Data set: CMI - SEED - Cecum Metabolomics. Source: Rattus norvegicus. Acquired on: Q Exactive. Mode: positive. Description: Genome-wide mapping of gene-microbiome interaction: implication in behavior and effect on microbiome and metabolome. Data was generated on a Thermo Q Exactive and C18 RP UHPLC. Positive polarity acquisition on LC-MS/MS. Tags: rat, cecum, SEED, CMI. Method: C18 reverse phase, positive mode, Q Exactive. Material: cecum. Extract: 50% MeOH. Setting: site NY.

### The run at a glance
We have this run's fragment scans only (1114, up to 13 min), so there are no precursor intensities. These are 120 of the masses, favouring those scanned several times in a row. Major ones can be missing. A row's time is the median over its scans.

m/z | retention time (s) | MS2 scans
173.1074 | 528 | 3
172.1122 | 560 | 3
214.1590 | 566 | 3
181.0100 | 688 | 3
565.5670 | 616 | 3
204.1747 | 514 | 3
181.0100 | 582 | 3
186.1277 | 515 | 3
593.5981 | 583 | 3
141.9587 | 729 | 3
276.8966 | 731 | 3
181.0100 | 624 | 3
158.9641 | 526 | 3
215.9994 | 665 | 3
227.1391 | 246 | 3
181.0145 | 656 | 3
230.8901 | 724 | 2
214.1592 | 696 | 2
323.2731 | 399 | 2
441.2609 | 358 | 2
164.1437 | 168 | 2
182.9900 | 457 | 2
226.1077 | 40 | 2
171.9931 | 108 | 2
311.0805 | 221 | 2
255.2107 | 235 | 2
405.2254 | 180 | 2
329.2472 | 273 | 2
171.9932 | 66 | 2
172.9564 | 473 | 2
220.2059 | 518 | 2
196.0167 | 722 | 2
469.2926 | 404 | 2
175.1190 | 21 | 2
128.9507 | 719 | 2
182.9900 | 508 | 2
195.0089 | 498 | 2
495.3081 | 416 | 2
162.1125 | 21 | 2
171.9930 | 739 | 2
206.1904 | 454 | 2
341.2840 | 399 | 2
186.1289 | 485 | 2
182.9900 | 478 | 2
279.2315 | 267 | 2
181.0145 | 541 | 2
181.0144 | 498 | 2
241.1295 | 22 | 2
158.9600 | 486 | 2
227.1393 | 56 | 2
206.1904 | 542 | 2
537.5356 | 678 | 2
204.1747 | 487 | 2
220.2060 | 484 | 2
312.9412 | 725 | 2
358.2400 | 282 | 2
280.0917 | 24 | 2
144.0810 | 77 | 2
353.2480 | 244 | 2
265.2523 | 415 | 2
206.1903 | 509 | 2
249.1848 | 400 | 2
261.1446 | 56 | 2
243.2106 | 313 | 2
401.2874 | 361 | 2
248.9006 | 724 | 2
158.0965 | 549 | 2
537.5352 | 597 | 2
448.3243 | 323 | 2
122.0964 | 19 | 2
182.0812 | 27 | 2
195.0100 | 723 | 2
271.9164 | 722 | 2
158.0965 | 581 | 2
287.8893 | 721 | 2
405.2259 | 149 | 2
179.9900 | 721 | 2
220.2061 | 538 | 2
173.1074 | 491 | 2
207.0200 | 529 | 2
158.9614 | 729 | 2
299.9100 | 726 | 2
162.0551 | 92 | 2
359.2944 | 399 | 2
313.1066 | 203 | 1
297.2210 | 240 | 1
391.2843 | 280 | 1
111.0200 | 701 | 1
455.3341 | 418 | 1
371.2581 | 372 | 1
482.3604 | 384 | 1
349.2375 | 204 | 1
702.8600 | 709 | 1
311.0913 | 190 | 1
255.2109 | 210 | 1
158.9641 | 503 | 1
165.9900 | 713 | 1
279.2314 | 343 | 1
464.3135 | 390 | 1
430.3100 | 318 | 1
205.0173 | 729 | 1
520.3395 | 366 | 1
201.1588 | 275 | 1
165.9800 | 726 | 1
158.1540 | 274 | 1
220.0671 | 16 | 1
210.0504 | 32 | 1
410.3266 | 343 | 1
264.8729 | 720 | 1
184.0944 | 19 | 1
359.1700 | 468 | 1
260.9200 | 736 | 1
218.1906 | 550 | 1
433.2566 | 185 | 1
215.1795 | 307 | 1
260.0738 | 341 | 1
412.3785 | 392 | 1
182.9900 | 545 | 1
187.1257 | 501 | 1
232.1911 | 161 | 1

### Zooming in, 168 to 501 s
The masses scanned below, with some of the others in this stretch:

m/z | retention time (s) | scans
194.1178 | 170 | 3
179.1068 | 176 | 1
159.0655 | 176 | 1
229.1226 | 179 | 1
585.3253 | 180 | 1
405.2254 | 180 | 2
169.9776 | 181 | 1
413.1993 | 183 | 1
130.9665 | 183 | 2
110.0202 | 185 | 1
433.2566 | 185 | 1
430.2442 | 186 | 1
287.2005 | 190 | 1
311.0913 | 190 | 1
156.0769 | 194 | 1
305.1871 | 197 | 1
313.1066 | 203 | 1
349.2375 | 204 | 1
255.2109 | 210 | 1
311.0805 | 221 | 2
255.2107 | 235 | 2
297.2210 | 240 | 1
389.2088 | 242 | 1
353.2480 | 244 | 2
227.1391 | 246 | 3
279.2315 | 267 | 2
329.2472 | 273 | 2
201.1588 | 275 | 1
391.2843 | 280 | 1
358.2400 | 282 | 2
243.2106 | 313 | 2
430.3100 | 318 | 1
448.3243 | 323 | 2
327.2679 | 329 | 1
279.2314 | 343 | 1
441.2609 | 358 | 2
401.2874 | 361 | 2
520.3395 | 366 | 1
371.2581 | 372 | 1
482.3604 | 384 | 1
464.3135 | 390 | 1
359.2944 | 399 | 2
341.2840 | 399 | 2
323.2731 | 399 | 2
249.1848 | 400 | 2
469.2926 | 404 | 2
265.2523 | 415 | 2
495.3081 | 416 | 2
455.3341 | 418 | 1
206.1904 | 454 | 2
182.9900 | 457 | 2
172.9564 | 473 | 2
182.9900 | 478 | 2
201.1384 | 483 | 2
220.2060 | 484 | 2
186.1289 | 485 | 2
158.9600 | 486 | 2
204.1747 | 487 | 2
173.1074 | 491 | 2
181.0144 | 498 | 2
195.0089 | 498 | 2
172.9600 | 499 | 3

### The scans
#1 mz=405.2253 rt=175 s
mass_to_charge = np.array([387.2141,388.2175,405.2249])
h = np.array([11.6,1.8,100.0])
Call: Likely formula C21H34O6 ([M+Na]+, ion C21H34NaO6+).
Assigned peaks:
m/z 387.2141 C21H32NaO5+ loss of H2O
m/z 405.2249 precursor
Structure candidates for C21H34O6 [M+Na]+, most likely first:
0.16 Sarcostin, CC(O)C1(O)CCC2(O)C3(O)CC=C4CC(O)CCC4(C)C3CC(O)C12C
0.03 CC(O)C1(O)CCC2(O)C3CC=C4CC(O)CCC4(C)C3C(O)C2(O)C1C
0.81 not listed

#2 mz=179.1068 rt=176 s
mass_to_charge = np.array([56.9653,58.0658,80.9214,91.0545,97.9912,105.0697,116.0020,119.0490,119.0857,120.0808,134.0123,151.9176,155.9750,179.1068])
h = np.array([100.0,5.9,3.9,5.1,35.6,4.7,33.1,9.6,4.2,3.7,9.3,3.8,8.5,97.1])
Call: Composition C11H15O2+; not identified further. A better scan would help confirm this.

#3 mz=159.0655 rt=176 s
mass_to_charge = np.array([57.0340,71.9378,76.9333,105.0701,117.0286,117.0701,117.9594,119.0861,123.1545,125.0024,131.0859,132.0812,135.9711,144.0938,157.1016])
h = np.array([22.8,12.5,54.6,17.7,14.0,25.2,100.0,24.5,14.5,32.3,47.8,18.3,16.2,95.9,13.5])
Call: Likely inorganic or metal-containing ion. A better scan would help confirm this.

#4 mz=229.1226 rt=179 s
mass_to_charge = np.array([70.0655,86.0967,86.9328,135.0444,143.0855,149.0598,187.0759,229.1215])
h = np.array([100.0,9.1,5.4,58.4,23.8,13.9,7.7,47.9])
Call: Low-mass fragments fit 143.0855 C11H11+, 86.0967 C5H12N+, 70.0655 C4H8N+. Often a marker: 70.0655 (proline immonium); isomers are possible.

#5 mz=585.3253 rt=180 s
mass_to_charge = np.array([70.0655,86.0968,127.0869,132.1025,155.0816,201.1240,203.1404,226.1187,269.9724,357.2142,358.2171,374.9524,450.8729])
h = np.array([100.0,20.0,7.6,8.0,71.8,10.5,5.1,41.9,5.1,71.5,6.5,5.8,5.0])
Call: Likely formula C26H44N6O9 ([M+H]+, ion C26H45N6O9+). Class: Polypeptides.
Assigned peaks:
m/z 70.0655 C4H8N+
m/z 86.0968 C5H12N+
m/z 127.0869 C6H11N2O+
m/z 132.1025 C6H14NO2+
m/z 155.0816 C7H11N2O2+
m/z 201.1240 C9H17N2O3+
m/z 226.1187 C10H16N3O3+
m/z 357.2142 C16H29N4O5+

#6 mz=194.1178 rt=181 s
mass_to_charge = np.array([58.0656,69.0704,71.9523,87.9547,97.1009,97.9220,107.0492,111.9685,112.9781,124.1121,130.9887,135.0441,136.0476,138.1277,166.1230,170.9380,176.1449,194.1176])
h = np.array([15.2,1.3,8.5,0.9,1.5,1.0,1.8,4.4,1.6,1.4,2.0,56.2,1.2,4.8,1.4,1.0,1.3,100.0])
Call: Likely formula C11H16NO2 ([M]+, ion C11H16NO2+).
Assigned peaks:
m/z 58.0656 C3H8N+
m/z 135.0441 C8H7O2+ loss of C3H9N
m/z 138.1277 C9H16N+ loss of C2O2
m/z 194.1176 precursor
Structure candidates for C11H16NO2 [M]+, most likely first:
0.48 (4-carboxyphenyl)methyl-trimethylazanium, C[N+](C)(C)Cc1ccc(C(=O)O)cc1
0.03 (3-carboxyphenyl)methyl-trimethylazanium, C[N+](C)(C)Cc1cccc(C(=O)O)c1
0.49 not listed

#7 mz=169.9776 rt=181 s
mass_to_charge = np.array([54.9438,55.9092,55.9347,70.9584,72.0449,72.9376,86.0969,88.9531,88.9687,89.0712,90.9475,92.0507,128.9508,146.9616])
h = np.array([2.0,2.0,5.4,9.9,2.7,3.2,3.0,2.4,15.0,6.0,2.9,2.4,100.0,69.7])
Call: Likely inorganic or metal-containing ion.

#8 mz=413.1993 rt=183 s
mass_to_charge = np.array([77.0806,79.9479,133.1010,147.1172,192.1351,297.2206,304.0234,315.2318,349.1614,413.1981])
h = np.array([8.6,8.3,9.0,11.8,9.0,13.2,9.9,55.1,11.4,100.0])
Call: Ion formula probably C21H33O6S+.
Assigned peaks:
m/z 133.1010 C10H13+
m/z 147.1172 C11H15+
m/z 315.2318 C21H31O2+ loss of H2O4S
m/z 413.1981 precursor
Structure candidates for C21H32O6S [M+H]+, most likely first:
0.16 CC(=O)C1(OS(=O)(=O)O)CCC2C3CC=C4CC(O)CCC4(C)C3CCC21C
0.12 CC(=O)C1CCC2C3CC(=O)C4CC(OS(=O)(=O)O)CCC4(C)C3CCC12C
0.04 CC(=O)C1CCC2C3CC=C4CC(OS(=O)(=O)O)CC(O)C4(C)C3CCC12C
0.68 not listed

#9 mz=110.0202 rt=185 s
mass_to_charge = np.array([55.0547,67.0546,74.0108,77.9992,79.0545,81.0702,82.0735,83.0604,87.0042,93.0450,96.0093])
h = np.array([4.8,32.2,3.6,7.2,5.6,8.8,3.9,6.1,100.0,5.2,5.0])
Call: Likely inorganic or metal-containing ion. A better scan would help confirm this.

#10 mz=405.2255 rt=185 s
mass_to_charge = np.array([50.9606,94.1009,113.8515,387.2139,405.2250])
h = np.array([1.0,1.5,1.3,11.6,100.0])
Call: Likely formula C21H34O6 ([M+Na]+, ion C21H34NaO6+). A better scan would help confirm this.
Assigned peaks:
m/z 387.2139 C21H32NaO5+ loss of H2O
m/z 405.2250 precursor
Structure candidates for C21H34O6 [M+Na]+, most likely first:
0.14 Sarcostin, CC(O)C1(O)CCC2(O)C3(O)CC=C4CC(O)CCC4(C)C3CC(O)C12C
0.03 CC(O)C1(O)CCC2(O)C3CC=C4CC(O)CCC4(C)C3C(O)C2(O)C1C
0.83 not listed

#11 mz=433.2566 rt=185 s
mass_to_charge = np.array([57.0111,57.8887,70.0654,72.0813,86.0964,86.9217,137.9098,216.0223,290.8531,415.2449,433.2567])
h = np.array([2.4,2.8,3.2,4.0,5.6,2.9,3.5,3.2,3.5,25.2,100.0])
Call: Low-mass fragments fit 86.0964 C5H12N+, 72.0813 C4H10N+, 70.0654 C4H8N+. Often a marker: 86.0964 (leucine or isoleucine immonium); isomers are possible.

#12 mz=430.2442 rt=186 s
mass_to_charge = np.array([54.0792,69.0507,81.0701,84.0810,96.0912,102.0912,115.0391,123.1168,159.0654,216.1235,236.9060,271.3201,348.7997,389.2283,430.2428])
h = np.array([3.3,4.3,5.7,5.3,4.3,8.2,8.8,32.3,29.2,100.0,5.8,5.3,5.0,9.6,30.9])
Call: [M+H]+ of C21H35NO8, probably COC(=O)CCC(=O)OCCN1C(C)(C)CC(OC(=O)CCC(=O)OC)CC1(C)C.
Assigned peaks:
m/z 81.0701 C6H9+
m/z 84.0810 C5H10N+ tetrahydropyridinium (piperidine type)
m/z 102.0912 C5H12NO+
m/z 115.0391 C5H7O3+ from *C(=O)CCC(=O)OC
m/z 123.1168 C9H15+
m/z 159.0654 C7H11O4+ from *CCOC(=O)CCC(=O)OC
m/z 216.1235 C10H18NO4+
m/z 430.2428 precursor
Structure candidates for C21H35NO8 [M+H]+, most likely first:
0.76 COC(=O)CCC(=O)OCCN1C(C)(C)CC(OC(=O)CCC(=O)OC)CC1(C)C
0.24 not listed

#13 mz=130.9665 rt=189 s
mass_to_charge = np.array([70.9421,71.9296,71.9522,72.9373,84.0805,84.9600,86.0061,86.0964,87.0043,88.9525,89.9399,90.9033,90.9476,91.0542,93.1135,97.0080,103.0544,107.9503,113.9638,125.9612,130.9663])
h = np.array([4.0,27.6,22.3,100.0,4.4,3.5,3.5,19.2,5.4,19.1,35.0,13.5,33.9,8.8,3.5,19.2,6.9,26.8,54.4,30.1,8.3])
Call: Likely inorganic or metal-containing ion.

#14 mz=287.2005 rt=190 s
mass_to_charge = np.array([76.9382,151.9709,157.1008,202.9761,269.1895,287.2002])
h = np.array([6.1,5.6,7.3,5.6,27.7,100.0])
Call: Likely formula C19H26O2 ([M+H]+, ion C19H27O2+). Class: Steroids and steroid derivatives.
Assigned peaks:
m/z 157.1008 C12H13+
m/z 269.1895 C19H25O+ loss of H2O
m/z 287.2002 precursor
Structure candidates for C19H26O2 [M+H]+, most likely first:
0.27 androst-5-ene-3,17-dione, CC12CCC3C(CC=C4CC(=O)CCC43C)C1CCC2=O
0.07 1 androstenedione, CC12CCC3C(CCC4CC(=O)C=CC43C)C1CCC2=O
0.05 CC12CCC3C(=CCC4CC(=O)CCC43C)C1CCC2=O
0.61 not listed

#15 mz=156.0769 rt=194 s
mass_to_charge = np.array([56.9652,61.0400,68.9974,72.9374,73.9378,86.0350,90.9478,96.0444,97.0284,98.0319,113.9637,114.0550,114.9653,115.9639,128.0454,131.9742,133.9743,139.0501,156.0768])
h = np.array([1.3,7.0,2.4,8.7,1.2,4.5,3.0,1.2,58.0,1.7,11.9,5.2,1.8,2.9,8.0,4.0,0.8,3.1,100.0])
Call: Likely formula C6H9N3O2 ([M+H]+, ion C6H10N3O2+).
Assigned peaks:
m/z 68.9974 C3HO2+ loss of C3H9N3
m/z 97.0284 C5H5O2+ loss of CH5N3
m/z 114.0550 C5H8NO2+ loss of CH2N2
m/z 128.0454 C4H6N3O2+ loss of C2H4
m/z 139.0501 C6H7N2O2+ loss of NH3
m/z 156.0768 precursor
Structure candidates for C6H9N3O2 [M+H]+, most likely first:
0.34 5-ethyl-2-imino-1,3-diazinane-4,6-dione, CCC1C(=O)NC(=N)NC1=O
0.04 2-amino-3,5,6,7a-tetrahydrofuro[2,3-d]pyrimidin-4-ol, NC1=NC2OCCC2=C(O)N1
0.62 not listed

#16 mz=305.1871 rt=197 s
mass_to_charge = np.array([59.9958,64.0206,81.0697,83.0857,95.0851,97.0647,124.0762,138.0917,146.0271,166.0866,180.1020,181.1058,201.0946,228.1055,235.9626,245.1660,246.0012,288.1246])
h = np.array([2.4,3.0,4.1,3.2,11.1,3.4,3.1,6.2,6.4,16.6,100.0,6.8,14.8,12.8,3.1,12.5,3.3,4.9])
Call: Ion formula probably C17H25N2O3+. A better scan would help confirm this.
Assigned peaks:
m/z 81.0697 C6H9+
m/z 95.0851 C7H11+
m/z 138.0917 C8H12NO+
m/z 166.0866 C9H12NO2+
m/z 180.1020 C10H14NO2+

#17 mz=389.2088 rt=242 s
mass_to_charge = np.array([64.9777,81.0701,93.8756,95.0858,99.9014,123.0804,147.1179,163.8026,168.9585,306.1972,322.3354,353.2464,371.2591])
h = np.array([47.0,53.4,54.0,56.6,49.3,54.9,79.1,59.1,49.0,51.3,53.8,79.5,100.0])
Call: Ion formula probably C21H34KO4+. Another ion of the same compound would help confirm this.

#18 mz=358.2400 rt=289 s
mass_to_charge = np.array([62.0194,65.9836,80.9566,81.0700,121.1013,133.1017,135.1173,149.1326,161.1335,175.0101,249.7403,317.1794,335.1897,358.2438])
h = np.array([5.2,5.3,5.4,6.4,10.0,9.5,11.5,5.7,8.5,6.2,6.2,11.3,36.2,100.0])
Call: Low-mass fragments fit 149.1326 C11H17+, 135.1173 C10H15+, 133.1017 C10H13+, 121.1013 C9H13+, 81.0700 C6H9+.

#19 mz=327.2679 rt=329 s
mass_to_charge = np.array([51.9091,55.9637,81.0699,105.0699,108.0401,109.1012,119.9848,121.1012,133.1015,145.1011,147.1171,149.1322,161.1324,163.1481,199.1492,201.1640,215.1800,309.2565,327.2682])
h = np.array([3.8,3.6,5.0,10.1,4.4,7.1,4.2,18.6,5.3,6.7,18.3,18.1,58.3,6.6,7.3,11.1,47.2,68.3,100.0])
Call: Composition C23H35O+; not identified further. Class: Steroids and steroid derivatives.
Assigned peaks:
m/z 81.0699 C6H9+
m/z 105.0699 C8H9+
m/z 109.1012 C8H13+
m/z 121.1012 C9H13+
m/z 133.1015 C10H13+
m/z 145.1011 C11H13+
m/z 147.1171 C11H15+
m/z 149.1322 C11H17+
m/z 161.1324 C12H17+
m/z 163.1481 C12H19+
m/z 201.1640 C15H21+
m/z 215.1800 C16H23+
m/z 327.2682 precursor
Structure candidates, most likely first:
0.17 C=C1C=CCC23CCC4C(CCC5CC(O)CCC54C)C2CCC13 as [M+H]+
0.09 C#CC(C)C1CCC2C3CC=C4CC(O)CCC4(C)C3CCC12C as [M+H]+
0.05 CC1CC(O)CC2CCC3=C4CCC5CCCCC5C4=CCC3C12 as [M+H]+
0.04 C=C=CC(O)C1CCC2C3CCC4CC(O)CCC4(C)C3CCC12C as [M+H-H2O]+
0.65 not listed

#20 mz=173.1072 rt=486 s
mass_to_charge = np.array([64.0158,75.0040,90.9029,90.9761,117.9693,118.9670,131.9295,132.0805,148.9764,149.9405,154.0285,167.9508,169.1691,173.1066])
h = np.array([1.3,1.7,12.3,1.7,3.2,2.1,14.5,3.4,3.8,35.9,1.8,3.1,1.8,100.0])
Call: Likely inorganic or metal-containing ion.

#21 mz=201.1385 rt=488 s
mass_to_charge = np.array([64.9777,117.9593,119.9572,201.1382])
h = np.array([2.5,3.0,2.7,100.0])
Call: Ion formula probably C13H17N2+. A better scan would help confirm this.

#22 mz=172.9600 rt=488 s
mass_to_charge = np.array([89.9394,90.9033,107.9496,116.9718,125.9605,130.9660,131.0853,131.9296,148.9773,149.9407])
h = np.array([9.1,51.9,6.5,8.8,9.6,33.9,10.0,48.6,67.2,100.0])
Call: Likely inorganic or metal-containing ion.

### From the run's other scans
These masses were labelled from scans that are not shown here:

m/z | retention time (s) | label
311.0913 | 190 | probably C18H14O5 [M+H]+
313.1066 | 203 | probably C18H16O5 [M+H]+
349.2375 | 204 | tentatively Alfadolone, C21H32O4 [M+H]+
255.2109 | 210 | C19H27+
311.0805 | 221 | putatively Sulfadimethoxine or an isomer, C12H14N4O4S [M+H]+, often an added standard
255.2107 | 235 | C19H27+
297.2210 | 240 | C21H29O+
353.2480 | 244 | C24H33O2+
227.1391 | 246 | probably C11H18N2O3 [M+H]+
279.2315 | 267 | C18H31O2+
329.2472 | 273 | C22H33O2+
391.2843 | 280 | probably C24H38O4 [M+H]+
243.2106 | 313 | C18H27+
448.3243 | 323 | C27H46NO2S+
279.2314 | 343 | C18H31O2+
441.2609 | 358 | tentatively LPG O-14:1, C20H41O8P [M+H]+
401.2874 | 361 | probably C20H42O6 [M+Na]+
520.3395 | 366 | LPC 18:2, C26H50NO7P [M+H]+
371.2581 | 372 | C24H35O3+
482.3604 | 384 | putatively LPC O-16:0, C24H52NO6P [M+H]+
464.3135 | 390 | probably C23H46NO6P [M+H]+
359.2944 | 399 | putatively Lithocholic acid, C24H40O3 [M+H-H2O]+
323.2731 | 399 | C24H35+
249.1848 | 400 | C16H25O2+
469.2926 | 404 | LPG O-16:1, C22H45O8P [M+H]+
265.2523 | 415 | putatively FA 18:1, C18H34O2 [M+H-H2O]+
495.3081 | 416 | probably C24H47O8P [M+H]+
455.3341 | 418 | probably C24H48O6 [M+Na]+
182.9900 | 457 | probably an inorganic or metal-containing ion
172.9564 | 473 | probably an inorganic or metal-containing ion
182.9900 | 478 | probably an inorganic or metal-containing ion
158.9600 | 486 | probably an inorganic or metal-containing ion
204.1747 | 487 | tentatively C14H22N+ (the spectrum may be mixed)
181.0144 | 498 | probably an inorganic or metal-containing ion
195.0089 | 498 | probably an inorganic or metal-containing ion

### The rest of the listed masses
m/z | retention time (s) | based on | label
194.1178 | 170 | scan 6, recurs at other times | probably C11H16NO2 [M]+ (perhaps background, or a peak's tail)
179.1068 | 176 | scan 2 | probably C11H15O2+
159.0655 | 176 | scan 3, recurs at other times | probably an inorganic or metal-containing ion (perhaps background, or a peak's tail)
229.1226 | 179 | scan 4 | unknown
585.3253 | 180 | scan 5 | probably C26H44N6O9 [M+H]+
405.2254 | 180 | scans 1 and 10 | probably C21H34O6 [M+Na]+
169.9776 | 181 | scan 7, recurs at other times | probably an inorganic or metal-containing ion (perhaps background, or a peak's tail)
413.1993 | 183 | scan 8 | tentatively C21H33O6S+
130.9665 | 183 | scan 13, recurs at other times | probably an inorganic or metal-containing ion (perhaps background, or a peak's tail)
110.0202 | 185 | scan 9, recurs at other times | probably an inorganic or metal-containing ion (perhaps background, or a peak's tail)
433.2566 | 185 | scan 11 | unknown
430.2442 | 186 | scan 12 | likely COC(=O)CCC(=O)OCCN1C(C)(C)CC(OC(=O)CCC(=O)OC)CC1(C)C, C21H35NO8 [M+H]+, usually a lab contaminant
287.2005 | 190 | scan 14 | probably C19H26O2 [M+H]+
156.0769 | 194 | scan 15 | probably C6H9N3O2 [M+H]+
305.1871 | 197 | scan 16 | tentatively C17H25N2O3+
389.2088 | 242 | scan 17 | tentatively C21H34KO4+
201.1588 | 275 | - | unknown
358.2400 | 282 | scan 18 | unknown
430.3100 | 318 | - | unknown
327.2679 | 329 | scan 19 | C23H35O+
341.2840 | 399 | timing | probably [M+H-2H2O]+ of the molecule that gives 359.2944 (putatively Lithocholic acid)
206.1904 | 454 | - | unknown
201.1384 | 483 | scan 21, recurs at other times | tentatively C13H17N2+ (perhaps background, or a peak's tail)
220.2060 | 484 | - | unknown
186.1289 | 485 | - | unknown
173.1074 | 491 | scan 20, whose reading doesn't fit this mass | unknown
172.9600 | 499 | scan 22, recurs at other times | probably an inorganic or metal-containing ion (perhaps background, or a peak's tail)

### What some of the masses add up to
- At 399 s, 2 masses probably come from one molecule, putatively Lithocholic acid (C24H40O3): 359.2944 [M+H-H2O]+ and 341.2840 [M+H-2H2O]+.